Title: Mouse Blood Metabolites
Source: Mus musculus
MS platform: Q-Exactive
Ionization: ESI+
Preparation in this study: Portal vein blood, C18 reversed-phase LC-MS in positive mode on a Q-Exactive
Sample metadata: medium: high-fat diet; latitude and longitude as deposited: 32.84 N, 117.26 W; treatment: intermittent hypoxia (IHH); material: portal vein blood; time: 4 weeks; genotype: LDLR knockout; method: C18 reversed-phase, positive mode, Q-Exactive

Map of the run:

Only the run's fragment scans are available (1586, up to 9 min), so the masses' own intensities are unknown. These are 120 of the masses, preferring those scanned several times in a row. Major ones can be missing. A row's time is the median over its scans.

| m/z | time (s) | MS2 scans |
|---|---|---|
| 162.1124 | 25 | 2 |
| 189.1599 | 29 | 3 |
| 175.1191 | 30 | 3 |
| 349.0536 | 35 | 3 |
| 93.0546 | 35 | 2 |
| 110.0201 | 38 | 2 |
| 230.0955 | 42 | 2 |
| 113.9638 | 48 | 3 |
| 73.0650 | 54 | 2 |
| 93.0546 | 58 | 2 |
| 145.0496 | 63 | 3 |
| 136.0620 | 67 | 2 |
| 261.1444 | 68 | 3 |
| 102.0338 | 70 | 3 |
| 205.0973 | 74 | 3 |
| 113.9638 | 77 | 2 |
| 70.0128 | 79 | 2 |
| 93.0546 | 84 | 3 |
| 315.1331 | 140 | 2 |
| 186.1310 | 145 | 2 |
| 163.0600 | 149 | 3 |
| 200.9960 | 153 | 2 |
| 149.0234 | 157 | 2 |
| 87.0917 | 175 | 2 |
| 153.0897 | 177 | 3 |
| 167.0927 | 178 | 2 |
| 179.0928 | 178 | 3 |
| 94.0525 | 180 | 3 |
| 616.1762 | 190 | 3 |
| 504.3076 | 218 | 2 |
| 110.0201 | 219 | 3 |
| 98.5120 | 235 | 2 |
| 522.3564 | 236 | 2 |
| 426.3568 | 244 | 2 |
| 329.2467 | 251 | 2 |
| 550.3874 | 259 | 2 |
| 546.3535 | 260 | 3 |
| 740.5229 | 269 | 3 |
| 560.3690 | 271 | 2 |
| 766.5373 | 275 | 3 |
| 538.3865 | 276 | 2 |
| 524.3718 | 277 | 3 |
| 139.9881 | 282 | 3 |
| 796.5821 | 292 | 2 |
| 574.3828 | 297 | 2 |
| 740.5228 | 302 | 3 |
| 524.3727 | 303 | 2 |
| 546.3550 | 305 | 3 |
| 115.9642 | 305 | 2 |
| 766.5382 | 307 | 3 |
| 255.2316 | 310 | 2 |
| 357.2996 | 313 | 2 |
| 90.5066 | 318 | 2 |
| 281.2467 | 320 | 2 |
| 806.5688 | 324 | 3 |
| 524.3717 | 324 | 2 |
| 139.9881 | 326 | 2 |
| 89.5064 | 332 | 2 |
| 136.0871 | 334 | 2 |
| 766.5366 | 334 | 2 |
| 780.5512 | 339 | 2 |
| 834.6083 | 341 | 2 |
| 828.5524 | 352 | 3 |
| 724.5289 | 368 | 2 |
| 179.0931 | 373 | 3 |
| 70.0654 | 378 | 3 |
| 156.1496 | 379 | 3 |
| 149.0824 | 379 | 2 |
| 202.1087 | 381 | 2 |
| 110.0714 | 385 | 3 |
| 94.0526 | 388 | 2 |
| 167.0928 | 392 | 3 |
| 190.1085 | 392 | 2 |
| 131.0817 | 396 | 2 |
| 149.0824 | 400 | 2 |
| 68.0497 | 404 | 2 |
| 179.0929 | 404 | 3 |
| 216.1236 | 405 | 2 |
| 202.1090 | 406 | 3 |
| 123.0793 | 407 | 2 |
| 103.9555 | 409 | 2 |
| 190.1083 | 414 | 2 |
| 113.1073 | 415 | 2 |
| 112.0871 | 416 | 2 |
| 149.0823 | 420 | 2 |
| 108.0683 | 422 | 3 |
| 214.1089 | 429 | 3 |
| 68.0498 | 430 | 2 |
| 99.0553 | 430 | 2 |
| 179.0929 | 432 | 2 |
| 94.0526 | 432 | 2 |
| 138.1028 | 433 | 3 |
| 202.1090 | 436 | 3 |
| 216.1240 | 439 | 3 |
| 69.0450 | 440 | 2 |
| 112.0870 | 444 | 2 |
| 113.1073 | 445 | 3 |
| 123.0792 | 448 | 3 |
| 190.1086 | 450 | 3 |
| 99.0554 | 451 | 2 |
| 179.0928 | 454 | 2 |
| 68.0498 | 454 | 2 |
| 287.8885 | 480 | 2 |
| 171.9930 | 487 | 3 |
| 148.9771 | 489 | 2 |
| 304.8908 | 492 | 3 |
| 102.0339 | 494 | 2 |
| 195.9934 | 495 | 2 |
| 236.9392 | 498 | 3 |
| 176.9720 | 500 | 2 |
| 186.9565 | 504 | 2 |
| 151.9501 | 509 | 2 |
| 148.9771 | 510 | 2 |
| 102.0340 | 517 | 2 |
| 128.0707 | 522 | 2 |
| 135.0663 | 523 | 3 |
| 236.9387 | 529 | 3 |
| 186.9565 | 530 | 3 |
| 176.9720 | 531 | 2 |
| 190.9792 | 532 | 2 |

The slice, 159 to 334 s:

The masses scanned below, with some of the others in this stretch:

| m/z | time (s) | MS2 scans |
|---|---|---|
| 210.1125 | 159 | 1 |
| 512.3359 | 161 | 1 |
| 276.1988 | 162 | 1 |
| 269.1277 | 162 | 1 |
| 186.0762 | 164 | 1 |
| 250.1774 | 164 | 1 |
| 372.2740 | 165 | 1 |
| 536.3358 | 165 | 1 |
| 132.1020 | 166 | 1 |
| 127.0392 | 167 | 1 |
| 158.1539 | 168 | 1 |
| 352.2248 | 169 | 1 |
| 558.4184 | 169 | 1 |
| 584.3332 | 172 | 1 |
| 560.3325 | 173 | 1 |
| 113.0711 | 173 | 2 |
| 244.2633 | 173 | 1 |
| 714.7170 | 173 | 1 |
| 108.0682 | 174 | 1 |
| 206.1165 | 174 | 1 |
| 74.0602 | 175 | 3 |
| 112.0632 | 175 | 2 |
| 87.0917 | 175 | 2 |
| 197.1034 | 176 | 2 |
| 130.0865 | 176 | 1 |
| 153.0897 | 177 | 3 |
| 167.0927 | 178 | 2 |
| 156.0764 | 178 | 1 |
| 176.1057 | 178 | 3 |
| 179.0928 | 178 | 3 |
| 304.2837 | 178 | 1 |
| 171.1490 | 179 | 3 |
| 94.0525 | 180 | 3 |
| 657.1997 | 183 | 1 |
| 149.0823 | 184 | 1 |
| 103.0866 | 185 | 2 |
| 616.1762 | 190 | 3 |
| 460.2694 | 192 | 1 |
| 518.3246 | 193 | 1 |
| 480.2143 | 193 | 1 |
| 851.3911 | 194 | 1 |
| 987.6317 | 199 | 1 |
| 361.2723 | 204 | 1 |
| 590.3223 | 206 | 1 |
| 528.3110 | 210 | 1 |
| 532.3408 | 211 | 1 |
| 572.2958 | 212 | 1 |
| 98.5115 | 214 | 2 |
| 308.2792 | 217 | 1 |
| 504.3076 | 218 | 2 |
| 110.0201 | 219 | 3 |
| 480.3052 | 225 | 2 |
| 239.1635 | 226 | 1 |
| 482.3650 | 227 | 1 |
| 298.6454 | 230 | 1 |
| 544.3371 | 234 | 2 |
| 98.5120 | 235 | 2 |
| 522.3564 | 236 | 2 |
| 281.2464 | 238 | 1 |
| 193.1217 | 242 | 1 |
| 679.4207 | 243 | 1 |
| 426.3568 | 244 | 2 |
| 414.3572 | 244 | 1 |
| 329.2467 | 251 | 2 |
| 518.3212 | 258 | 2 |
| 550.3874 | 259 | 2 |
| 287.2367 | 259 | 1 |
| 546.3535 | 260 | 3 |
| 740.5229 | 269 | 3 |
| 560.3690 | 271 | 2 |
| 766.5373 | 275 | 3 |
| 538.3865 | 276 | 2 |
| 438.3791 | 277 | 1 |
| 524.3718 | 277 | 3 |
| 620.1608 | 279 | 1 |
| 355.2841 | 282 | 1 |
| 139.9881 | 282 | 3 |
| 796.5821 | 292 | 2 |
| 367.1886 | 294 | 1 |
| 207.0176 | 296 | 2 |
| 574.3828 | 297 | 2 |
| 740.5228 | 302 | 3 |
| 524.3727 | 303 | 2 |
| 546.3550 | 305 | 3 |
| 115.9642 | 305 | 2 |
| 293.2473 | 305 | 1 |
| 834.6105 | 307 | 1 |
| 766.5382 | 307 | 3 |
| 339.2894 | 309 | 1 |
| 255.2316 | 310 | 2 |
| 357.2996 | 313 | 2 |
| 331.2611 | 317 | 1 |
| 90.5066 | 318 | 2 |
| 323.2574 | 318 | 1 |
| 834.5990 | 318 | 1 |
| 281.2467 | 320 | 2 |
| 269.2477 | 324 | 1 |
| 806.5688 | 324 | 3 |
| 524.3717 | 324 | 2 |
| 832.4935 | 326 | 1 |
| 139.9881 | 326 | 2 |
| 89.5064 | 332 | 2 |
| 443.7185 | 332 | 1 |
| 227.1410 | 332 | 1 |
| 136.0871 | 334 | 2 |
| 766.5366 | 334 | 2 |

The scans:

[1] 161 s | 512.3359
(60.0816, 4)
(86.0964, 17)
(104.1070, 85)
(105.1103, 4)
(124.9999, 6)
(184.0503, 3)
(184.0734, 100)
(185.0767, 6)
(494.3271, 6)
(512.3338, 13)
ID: Tentatively the lipid LPC 16:0;O (C24H50NO8P, [M+H]+).
Peaks: 86.0964 = C5H12N+ | 104.1070 = C5H14NO+ | 124.9999 = C2H6O4P+ | 184.0734 = C5H15NO4P+ | 494.3271 = C24H49NO7P+ | 512.3338 = precursor

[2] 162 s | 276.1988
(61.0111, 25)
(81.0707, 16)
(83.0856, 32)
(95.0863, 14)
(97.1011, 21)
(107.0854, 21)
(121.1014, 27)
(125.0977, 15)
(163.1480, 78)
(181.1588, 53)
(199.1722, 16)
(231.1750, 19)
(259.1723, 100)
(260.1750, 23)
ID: Mass differences fit NH3 to 259.1723. Formula candidates: C14H30NO2S+, score 0.80. If right, neutral C14H29NO2S, [M+H]+. Under C14H30NO2S+: assigned product ions: 259.1723 C14H27O2S+, 181.1588 C12H21O+, 163.1480 C12H19+, 121.1014 C9H13+, 107.0854 C8H11+, 97.1011 C7H13+, 95.0863 C7H11+, 83.0856 C6H11+, 81.0707 C6H9+, 61.0111 C2H5S+. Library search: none.

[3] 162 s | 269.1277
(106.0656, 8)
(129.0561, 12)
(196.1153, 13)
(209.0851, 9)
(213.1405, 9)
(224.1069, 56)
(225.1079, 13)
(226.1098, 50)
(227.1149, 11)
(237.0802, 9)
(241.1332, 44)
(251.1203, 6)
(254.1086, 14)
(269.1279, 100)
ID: Ion C16H17N2O2+, likely [M+H]+ of C16H16N2O2; structure open.
Peaks: 106.0656 = C7H8N+ | 209.0851 = C14H11NO+• | 224.1069 = C15H14NO+ | 226.1098 = C14H14N2O+• | 237.0802 = C15H11NO2+• | 241.1332 = C15H17N2O+ | 269.1279 = precursor

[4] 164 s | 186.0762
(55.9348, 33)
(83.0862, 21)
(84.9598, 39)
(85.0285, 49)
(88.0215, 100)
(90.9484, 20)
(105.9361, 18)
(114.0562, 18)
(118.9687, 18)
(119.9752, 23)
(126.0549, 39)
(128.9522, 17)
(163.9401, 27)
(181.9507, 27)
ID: Ion formula probably C8H12NO4+. Another ion of the same compound would help confirm this. Some main peaks are unassigned, so the spectrum may be mixed.

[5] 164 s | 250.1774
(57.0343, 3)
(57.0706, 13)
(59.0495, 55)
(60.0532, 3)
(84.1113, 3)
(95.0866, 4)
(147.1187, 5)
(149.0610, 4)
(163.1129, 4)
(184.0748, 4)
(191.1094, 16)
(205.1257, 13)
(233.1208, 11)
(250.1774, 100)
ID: Ion C13H25NNaO2+, likely [M+Na]+ of C13H25NO2; structure open. Another ion of the same compound would help confirm this.
Peaks: 57.0343 = C3H5O+ | 57.0706 = C4H9+ | 59.0495 = C3H7O+ | 95.0866 = C7H11+ | 163.1129 = C11H15O+ | 250.1774 = precursor

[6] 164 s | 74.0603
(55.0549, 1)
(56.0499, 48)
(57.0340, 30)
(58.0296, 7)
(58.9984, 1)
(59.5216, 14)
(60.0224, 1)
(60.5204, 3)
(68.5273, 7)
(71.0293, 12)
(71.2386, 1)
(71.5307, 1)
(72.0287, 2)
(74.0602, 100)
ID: Ion C3H8NO+, likely [M+H]+ of C3H7NO; structure open.
Peaks: 56.0499 = C3H6N+ | 57.0340 = C3H5O+ | 58.0296 = C2H4NO+ | 74.0602 = precursor
Ranked candidates for C3H7NO [M+H]+: Aminoacetone, CC(=O)CN 0.39 | Propanamide, CCC(N)=O 0.04 | 3-Aminopropanal, NCCC=O 0.03 | other 0.54

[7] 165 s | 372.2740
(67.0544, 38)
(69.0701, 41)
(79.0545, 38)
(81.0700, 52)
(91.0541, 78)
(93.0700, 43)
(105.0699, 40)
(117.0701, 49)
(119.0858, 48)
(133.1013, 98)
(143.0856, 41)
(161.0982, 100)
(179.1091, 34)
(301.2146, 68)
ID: Ion C20H38NO5+, likely [M+NH4]+ of C20H34O5; structure open.
Peaks: 67.0544 = C5H7+ | 69.0701 = C5H9+ | 79.0545 = C6H7+ | 81.0700 = C6H9+ | 91.0541 = C7H7+ | 93.0700 = C7H9+ | 105.0699 = C8H9+ | 117.0701 = C9H9+ | 119.0858 = C9H11+ | 133.1013 = C10H13+ | 143.0856 = C11H11+ | 301.2146 = C20H29O2+

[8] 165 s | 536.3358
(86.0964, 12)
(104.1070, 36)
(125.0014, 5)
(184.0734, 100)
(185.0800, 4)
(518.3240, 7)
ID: Tentatively the lipid LPC 18:2;O (C26H50NO8P, [M+H]+).
Peaks: 86.0964 = C5H12N+ | 104.1070 = C5H14NO+ | 184.0734 = C5H15NO4P+ | 518.3240 = C26H49NO7P+

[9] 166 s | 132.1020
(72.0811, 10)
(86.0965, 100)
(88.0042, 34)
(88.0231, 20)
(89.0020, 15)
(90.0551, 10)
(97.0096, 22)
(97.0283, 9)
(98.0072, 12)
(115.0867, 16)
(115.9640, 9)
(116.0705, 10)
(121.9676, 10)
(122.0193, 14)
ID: Tentatively Leucine, CC(C)CC(N)C(=O)O or a related isomer (C6H13NO2, [M+H]+). Some main peaks are unassigned, so the spectrum may be mixed.

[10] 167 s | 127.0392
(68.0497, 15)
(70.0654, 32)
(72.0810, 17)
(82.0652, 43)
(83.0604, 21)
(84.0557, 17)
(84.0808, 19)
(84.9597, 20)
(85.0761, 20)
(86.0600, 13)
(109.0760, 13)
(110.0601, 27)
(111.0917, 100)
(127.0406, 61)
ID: No formula scored well. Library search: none.

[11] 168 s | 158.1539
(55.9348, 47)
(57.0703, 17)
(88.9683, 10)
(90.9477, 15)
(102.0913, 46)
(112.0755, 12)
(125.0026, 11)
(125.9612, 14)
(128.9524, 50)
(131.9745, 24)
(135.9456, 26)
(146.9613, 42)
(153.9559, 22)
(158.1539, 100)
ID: Ion formula probably C9H20NO+. This scan alone may not settle the call. Some main peaks are unassigned, so the spectrum may be mixed.

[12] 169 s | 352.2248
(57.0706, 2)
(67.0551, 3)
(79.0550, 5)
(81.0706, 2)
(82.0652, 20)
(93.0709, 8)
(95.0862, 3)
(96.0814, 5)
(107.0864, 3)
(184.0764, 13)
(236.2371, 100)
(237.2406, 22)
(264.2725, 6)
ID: Composition C16H35NO5P+; not identified further. Some main peaks are unassigned, so the spectrum may be mixed.

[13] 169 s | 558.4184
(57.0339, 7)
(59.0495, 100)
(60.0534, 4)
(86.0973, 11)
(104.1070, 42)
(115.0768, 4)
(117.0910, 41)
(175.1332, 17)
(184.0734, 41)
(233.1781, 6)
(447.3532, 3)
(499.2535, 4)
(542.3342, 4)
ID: Low-mass fragments fit 104.1070 C5H14NO+, 86.0973 C5H12N+, 59.0495 C3H7O+, 57.0339 C3H5O+. Possible markers: 104.1070 (choline). Formula candidates: C34H56NO5+, score 0.16. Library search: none.

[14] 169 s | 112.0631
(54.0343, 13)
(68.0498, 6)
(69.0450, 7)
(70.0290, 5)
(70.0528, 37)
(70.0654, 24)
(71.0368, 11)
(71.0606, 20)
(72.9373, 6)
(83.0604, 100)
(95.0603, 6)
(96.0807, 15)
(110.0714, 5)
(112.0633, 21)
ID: Mass differences fit C2H2O to 70.0528. Low-mass fragments fit 95.0603 C5H7N2+, 83.0604 C4H7N2+, 71.0606 C3H7N2+, 70.0654 C4H8N+, 69.0450 C3H5N2+, 68.0498 C4H6N+, 54.0343 C3H4N+. Possible markers: 70.0654 (proline immonium). No formula scored well. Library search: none.

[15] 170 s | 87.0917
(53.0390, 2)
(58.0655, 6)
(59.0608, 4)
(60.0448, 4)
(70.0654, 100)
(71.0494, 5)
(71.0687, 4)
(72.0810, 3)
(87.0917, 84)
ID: [M+H]+ of C4H10N2; best candidate, uncertain: Piperazine, C1CNCCN1.
Peaks: 58.0655 = C3H8N+ | 70.0654 = C4H8N+ | 87.0917 = precursor
Ranked candidates for C4H10N2 [M+H]+: Piperazine, C1CNCCN1 0.69 | pyrrolidin-3-amine, NC1CCNC1 0.04 | other 0.27

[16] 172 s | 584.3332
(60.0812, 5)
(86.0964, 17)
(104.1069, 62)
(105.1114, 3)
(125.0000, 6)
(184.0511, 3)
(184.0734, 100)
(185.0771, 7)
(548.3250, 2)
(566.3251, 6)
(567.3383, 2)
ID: Tentatively the lipid LPC 22:6;O (C30H50NO8P, [M+H]+).
Peaks: 60.0812 = C3H10N+ | 86.0964 = C5H12N+ | 104.1069 = C5H14NO+ | 125.0000 = C2H6O4P+ | 184.0734 = C5H15NO4P+ | 566.3251 = C30H49NO7P+

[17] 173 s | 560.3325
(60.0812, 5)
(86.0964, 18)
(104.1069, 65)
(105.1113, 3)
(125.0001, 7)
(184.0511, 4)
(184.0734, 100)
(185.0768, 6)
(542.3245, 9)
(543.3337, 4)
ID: Ion C28H51NO8P+, likely [M+H]+ of C28H50NO8P; structure open.
Peaks: 60.0812 = C3H10N+ | 86.0964 = C5H12N+ | 104.1069 = C5H14NO+ | 125.0001 = C2H6O4P+ | 184.0734 = C5H15NO4P+ | 542.3245 = C28H49NO7P+

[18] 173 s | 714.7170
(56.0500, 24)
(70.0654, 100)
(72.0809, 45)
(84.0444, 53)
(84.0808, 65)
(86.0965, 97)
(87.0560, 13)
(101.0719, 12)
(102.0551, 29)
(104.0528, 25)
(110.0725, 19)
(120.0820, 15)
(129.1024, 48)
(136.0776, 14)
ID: Low-mass fragments fit 120.0820 C8H10N+, 102.0551 C4H8NO2+, 101.0719 C4H9N2O+, 87.0560 C3H7N2O+, 86.0965 C5H12N+, 84.0808 C5H10N+, 84.0444 C4H6NO+, 72.0809 C4H10N+, 70.0654 C4H8N+, 56.0500 C3H6N+. Possible markers: 120.0820 (phenylalanine immonium), 86.0965 (leucine or isoleucine immonium), 84.0808 (lysine or pipecolate immonium). Formula candidates: C48H92NO2+, score 0.25. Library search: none.

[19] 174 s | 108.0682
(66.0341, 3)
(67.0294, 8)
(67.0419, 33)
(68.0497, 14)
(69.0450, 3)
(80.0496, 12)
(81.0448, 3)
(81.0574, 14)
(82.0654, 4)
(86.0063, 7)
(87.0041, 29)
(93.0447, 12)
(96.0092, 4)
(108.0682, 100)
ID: Mass differences fit HCN to 81.0574. Low-mass fragments fit 93.0447 C5H5N2+, 81.0448 C4H5N2+, 80.0496 C5H6N+, 69.0450 C3H5N2+, 68.0497 C4H6N+, 67.0294 C3H3N2+, 66.0341 C4H4N+. No formula scored well. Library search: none.

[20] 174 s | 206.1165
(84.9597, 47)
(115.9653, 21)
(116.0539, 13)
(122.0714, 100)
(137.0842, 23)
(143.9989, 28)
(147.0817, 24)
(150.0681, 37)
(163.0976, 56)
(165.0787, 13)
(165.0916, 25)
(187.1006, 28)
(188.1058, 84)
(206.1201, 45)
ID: Mass differences fit H2O to 188.1058. No formula scored well. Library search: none.

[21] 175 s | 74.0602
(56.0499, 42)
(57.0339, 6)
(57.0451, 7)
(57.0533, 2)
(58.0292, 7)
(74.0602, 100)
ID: Ion C3H8NO+, likely [M+H]+ of C3H7NO; structure open.
Peaks: 56.0499 = C3H6N+ | 57.0339 = C3H5O+ | 58.0292 = C2H4NO+ | 74.0602 = precursor
Ranked candidates for C3H7NO [M+H]+: Aminoacetone, CC(=O)CN 0.42 | Acetone oxime, CC(C)=NO 0.06 | N-Methylacetamide, CNC(C)=O 0.03 | 3-Aminopropanal, NCCC=O 0.03 | other 0.46

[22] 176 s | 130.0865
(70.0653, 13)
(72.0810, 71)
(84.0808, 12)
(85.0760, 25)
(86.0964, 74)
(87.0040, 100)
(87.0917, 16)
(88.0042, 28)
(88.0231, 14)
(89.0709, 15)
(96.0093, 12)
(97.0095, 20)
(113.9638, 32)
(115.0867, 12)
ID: Ion C6H12NO2+, likely [M+H]+ of C6H11NO2; structure open. Some main peaks are unassigned, so the spectrum may be mixed.

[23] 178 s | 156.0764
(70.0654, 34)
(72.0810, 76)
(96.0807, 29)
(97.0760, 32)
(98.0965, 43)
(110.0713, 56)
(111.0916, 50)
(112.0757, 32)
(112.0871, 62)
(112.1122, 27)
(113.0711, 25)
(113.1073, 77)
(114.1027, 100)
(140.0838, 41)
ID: Ion formula probably C6H10N3O2+.

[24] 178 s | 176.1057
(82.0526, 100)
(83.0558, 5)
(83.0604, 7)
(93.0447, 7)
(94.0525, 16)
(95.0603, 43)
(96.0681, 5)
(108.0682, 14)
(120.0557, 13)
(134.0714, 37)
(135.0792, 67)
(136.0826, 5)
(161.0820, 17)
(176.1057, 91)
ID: No formula scored well. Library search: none.

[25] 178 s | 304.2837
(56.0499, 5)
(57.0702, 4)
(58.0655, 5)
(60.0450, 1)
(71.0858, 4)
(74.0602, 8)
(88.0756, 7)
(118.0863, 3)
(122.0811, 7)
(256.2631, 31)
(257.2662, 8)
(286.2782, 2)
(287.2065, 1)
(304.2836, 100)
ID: Tentatively N,N-bis(2-hydroxyethyl)tridecan-1-amine oxide, CCCCCCCCCCCCC[N+]([O-])(CCO)CCO or a related isomer (C17H37NO3, [M+H]+).
Peaks: 56.0499 = C3H6N+ | 57.0702 = C4H9+ | 58.0655 = C3H8N+ | 71.0858 = C5H11+ | 74.0602 = C3H8NO+ | 88.0756 = C4H10NO+ | 118.0863 = C5H12NO2+ | 122.0811 = C4H12NO3+ | 256.2631 = C16H34NO+ | 304.2836 = precursor

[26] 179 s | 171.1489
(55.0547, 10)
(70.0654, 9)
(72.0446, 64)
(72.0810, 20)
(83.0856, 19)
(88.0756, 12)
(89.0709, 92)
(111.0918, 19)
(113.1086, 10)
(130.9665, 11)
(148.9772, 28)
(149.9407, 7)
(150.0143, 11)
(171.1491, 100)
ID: [M+H]+ of C9H18N2O; best candidate, uncertain: 3-Cyclohexyl-1,1-dimethylurea, CN(C)C(=O)NC1CCCCC1.
Peaks: 55.0547 = C4H7+ | 70.0654 = C4H8N+ | 72.0446 = C3H6NO+ | 72.0810 = C4H10N+ | 83.0856 = C6H11+ | 88.0756 = C4H10NO+ | 89.0709 = C3H9N2O+ | 111.0918 = C6H11N2+ | 171.1491 = precursor
Ranked candidates for C9H18N2O [M+H]+: 3-Cyclohexyl-1,1-dimethylurea, CN(C)C(=O)NC1CCCCC1 0.58 | other 0.42

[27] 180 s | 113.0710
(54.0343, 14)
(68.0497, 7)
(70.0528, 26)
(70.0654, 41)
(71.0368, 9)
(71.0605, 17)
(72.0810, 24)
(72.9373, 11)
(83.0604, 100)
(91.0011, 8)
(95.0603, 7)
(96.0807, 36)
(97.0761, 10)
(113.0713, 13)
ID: Ion C5H9N2O+, likely [M+H]+ of C5H8N2O; structure open.
Peaks: 54.0343 = C3H4N+ | 68.0497 = C4H6N+ | 70.0654 = C4H8N+ | 71.0605 = C3H7N2+ | 83.0604 = C4H7N2+ | 95.0603 = C5H7N2+ | 113.0713 = precursor

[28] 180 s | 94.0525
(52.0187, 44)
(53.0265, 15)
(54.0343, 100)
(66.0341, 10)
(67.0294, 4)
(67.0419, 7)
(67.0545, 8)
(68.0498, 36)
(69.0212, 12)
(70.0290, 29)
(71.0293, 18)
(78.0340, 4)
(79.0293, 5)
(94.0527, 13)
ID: Low-mass fragments fit 66.0341 C4H4N+, 54.0343 C3H4N+, 52.0187 C3H2N+. No formula scored well. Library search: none.

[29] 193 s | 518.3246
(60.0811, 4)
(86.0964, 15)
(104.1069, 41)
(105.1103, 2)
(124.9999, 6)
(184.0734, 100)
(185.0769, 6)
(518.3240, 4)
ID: Ion formula probably C24H50NNaO7P+. Another ion of the same compound would help confirm this.
Peaks: 86.0964 = C5H12N+ | 104.1069 = C5H14NO+ | 518.3240 = precursor

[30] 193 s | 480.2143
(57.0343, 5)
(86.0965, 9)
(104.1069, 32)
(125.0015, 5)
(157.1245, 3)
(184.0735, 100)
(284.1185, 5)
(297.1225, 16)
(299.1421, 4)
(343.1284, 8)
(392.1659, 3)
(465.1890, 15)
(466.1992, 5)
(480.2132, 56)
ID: Low-mass fragments fit 104.1069 C5H14NO+, 86.0965 C5H12N+, 57.0343 C3H5O+. Possible markers: 104.1069 (choline). No formula scored well. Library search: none.

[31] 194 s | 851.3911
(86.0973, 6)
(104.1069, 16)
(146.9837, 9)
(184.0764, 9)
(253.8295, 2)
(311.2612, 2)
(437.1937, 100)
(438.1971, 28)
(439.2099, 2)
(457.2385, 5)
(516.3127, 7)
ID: Ion formula probably C48H60NaO12+.

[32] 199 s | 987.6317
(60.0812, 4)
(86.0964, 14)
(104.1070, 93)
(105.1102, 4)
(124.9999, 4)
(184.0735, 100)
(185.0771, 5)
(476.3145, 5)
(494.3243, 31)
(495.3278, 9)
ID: Ion formula probably C48H97N2O14P2+. Class: Glycerophospholipids.
Peaks: 86.0964 = C5H12N+ | 104.1070 = C5H14NO+ | 184.0735 = C5H15NO4P+

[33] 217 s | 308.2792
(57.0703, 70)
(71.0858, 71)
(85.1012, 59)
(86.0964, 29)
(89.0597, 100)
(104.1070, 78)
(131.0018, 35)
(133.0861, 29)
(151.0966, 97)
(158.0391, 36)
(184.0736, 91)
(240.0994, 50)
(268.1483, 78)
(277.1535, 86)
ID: Low-mass fragments fit 104.1070 C5H14NO+, 89.0597 C4H9O2+, 86.0964 C5H12N+, 85.1012 C6H13+, 71.0858 C5H11+, 57.0703 C4H9+. Possible markers: 104.1070 (choline), 89.0597 (polyethylene glycol unit). No formula scored well. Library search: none.

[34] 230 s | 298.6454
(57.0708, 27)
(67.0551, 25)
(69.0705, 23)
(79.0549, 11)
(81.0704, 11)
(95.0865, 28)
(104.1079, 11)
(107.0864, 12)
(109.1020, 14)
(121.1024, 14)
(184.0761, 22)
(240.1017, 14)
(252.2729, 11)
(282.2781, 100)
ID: Low-mass fragments fit 95.0865 C7H11+, 81.0704 C6H9+, 79.0549 C6H7+, 69.0705 C5H9+, 67.0551 C5H7+, 57.0708 C4H9+. No formula scored well. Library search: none.

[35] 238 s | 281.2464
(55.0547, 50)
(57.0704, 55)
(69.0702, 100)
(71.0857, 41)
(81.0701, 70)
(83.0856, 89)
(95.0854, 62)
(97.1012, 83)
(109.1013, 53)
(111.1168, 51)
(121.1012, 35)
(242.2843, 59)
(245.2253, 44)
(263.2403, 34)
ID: Mass differences fit 2 H2O to 245.2253. Low-mass fragments fit 121.1012 C9H13+, 111.1168 C8H15+, 109.1013 C8H13+, 97.1012 C7H13+, 95.0854 C7H11+, 83.0856 C6H11+, 81.0701 C6H9+, 71.0857 C5H11+, 69.0702 C5H9+, 57.0704 C4H9+, 55.0547 C4H7+. No formula scored well. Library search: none.

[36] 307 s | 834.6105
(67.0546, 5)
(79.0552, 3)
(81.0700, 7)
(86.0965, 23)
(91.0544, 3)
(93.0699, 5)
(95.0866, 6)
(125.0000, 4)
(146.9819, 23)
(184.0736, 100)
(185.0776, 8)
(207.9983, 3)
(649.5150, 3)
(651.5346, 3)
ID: Low-mass fragments fit 95.0866 C7H11+, 93.0699 C7H9+, 86.0965 C5H12N+, 81.0700 C6H9+, 67.0546 C5H7+. No formula scored well. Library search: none.

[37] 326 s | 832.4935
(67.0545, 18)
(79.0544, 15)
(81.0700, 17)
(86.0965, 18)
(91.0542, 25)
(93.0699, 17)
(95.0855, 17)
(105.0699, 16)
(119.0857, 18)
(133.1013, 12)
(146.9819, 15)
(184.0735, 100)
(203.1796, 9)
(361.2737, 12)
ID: Low-mass fragments fit 133.1013 C10H13+, 119.0857 C9H11+, 105.0699 C8H9+, 95.0855 C7H11+, 93.0699 C7H9+, 91.0542 C7H7+, 86.0965 C5H12N+, 81.0700 C6H9+, 79.0544 C6H7+, 67.0545 C5H7+. Possible markers: 91.0542 (benzyl or tropylium). No formula scored well. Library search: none.

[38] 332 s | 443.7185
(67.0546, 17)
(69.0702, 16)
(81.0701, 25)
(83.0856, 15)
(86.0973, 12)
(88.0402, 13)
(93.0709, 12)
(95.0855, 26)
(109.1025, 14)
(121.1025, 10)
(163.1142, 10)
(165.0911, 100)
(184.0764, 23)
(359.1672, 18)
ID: Low-mass fragments fit 95.0855 C7H11+, 93.0709 C7H9+, 88.0402 C3H6NO2+, 86.0973 C5H12N+, 83.0856 C6H11+, 81.0701 C6H9+, 69.0702 C5H9+, 67.0546 C5H7+. No formula scored well. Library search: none.

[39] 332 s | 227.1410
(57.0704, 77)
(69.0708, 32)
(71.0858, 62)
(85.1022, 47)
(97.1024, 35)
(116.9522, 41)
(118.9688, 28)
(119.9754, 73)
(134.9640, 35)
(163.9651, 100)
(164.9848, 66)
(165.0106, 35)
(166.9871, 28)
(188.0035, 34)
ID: Low-mass fragments fit 97.1024 C7H13+, 85.1022 C6H13+, 71.0858 C5H11+, 69.0708 C5H9+, 57.0704 C4H9+. No formula scored well. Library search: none.

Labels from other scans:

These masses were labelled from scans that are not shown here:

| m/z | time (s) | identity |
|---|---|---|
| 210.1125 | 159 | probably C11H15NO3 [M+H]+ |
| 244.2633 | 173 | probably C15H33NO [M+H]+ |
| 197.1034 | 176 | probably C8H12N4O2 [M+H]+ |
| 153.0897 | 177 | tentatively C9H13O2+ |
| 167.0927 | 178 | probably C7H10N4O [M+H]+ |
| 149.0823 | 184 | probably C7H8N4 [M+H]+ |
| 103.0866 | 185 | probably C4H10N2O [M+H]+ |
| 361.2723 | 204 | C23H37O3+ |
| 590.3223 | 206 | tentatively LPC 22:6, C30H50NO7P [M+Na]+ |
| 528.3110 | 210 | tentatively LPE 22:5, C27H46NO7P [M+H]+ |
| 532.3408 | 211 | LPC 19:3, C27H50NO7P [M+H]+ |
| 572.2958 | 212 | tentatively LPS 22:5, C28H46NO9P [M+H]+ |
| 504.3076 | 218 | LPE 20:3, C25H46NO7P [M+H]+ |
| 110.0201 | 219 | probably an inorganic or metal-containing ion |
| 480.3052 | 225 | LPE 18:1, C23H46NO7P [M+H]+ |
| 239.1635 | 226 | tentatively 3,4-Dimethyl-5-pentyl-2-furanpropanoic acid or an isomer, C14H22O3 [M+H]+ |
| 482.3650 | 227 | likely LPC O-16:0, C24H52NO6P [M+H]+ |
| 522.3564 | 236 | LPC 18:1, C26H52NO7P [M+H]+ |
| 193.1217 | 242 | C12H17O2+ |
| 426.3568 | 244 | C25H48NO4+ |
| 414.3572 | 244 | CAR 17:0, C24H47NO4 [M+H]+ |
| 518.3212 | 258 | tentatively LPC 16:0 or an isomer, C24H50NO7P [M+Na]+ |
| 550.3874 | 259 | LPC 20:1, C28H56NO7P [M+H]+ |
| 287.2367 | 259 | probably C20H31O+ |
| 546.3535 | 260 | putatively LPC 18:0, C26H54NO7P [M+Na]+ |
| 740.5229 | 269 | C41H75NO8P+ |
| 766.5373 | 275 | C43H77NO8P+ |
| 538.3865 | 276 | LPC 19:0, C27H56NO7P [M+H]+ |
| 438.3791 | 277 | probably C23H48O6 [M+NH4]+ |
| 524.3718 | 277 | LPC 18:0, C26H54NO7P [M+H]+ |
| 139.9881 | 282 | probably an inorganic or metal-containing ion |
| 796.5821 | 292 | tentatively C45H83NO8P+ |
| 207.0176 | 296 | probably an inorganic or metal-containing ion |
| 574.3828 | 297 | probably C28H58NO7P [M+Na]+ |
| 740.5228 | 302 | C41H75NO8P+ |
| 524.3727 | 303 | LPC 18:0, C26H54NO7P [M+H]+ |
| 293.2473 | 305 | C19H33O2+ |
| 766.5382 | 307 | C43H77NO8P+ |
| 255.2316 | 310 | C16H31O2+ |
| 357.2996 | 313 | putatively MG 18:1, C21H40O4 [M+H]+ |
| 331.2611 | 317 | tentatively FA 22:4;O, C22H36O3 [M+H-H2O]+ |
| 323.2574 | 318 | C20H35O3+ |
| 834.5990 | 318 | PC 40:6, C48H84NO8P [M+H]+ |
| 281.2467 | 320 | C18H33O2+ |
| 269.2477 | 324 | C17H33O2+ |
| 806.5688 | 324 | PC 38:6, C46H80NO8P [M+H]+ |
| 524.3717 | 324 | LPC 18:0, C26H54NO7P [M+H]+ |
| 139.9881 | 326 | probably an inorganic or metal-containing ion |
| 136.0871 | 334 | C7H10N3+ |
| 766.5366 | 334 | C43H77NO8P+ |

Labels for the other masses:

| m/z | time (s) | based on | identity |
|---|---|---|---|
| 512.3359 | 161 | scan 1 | tentatively LPC 16:0;O, C24H50NO8P [M+H]+ |
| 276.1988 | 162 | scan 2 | unknown |
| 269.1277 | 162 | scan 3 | probably C16H16N2O2 [M+H]+ |
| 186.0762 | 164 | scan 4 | tentatively C8H12NO4+ (the spectrum may be mixed) |
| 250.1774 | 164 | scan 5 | probably C13H25NO2 [M+Na]+ |
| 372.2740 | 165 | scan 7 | probably C20H34O5 [M+NH4]+ |
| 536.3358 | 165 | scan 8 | tentatively LPC 18:2;O, C26H50NO8P [M+H]+ |
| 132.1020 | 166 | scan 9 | tentatively Leucine or an isomer, C6H13NO2 [M+H]+ (the spectrum may be mixed) |
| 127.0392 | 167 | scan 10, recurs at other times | unknown (perhaps background, or a peak's tail) |
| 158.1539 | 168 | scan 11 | tentatively C9H20NO+ (the spectrum may be mixed) |
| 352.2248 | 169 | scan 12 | probably C16H35NO5P+ (the spectrum may be mixed) |
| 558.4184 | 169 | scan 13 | unknown |
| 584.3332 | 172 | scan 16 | tentatively LPC 22:6;O, C30H50NO8P [M+H]+ |
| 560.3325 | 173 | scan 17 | probably C28H50NO8P [M+H]+ |
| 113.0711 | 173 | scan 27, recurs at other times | probably C5H8N2O [M+H]+ (perhaps background, or a peak's tail) |
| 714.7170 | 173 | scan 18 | unknown |
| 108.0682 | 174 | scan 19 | unknown |
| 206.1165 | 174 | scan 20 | unknown |
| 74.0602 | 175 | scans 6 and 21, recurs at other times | probably C3H7NO [M+H]+ (perhaps background, or a peak's tail) |
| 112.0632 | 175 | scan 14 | unknown |
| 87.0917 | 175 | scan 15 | tentatively Piperazine, C4H10N2 [M+H]+ |
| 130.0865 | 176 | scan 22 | probably C6H11NO2 [M+H]+ (the spectrum may be mixed) |
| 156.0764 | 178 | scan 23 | tentatively C6H10N3O2+ |
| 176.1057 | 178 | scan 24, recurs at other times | unknown (perhaps background, or a peak's tail) |
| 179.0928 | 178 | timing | probably [M+H-H2O]+ of the molecule that gives 197.1034 (C8H12N4O2) |
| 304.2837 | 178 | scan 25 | tentatively N,N-bis(2-hydroxyethyl)tridecan-1-amine oxide or an isomer, C17H37NO3 [M+H]+, usually a lab contaminant |
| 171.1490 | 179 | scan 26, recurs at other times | tentatively 3-Cyclohexyl-1,1-dimethylurea, C9H18N2O [M+H]+ (perhaps background, or a peak's tail) |
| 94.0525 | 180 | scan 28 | unknown |
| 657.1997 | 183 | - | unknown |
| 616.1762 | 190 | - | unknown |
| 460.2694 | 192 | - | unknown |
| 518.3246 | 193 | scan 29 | tentatively C24H50NNaO7P+ |
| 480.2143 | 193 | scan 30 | unknown |
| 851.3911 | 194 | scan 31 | tentatively C48H60NaO12+ |
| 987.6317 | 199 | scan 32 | tentatively C48H97N2O14P2+ |
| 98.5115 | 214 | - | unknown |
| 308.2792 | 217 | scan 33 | unknown |
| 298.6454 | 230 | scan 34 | unknown |
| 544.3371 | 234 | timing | probably [M+Na]+ of the molecule that gives 522.3564 (LPC 18:1) |
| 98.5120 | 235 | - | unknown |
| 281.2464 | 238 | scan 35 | unknown |
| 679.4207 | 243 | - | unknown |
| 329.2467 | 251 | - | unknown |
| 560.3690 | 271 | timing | probably [M+Na]+ of the molecule that gives 538.3865 (LPC 19:0) |
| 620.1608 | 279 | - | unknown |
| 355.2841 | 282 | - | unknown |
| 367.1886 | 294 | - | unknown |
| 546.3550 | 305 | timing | probably [M+Na]+ of the molecule that gives 524.3727 (LPC 18:0) |
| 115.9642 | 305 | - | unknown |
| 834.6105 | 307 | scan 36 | unknown |
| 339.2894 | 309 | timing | probably [M+H-H2O]+ of the molecule that gives 357.2996 (putatively MG 18:1) |
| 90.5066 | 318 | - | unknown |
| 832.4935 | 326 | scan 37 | unknown |
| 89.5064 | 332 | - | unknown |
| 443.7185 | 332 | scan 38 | unknown |
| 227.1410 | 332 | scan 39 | unknown |

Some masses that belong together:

- At 176 s, 2 masses probably come from one molecule, C8H12N4O2: 197.1034 [M+H]+ and 179.0928 [M+H-H2O]+.
- At 236 s, 2 masses probably come from one molecule, LPC 18:1 (C26H52NO7P): 522.3564 [M+H]+ and 544.3371 [M+Na]+.
- At 276 s, 2 masses probably come from one molecule, LPC 19:0 (C27H56NO7P): 538.3865 [M+H]+ and 560.3690 [M+Na]+.
- At 303 s, 2 masses probably come from one molecule, LPC 18:0 (C26H54NO7P): 524.3727 [M+H]+ and 546.3550 [M+Na]+.
- At 313 s, 2 masses probably come from one molecule, putatively MG 18:1 (C21H40O4): 357.2996 [M+H]+ and 339.2894 [M+H-H2O]+.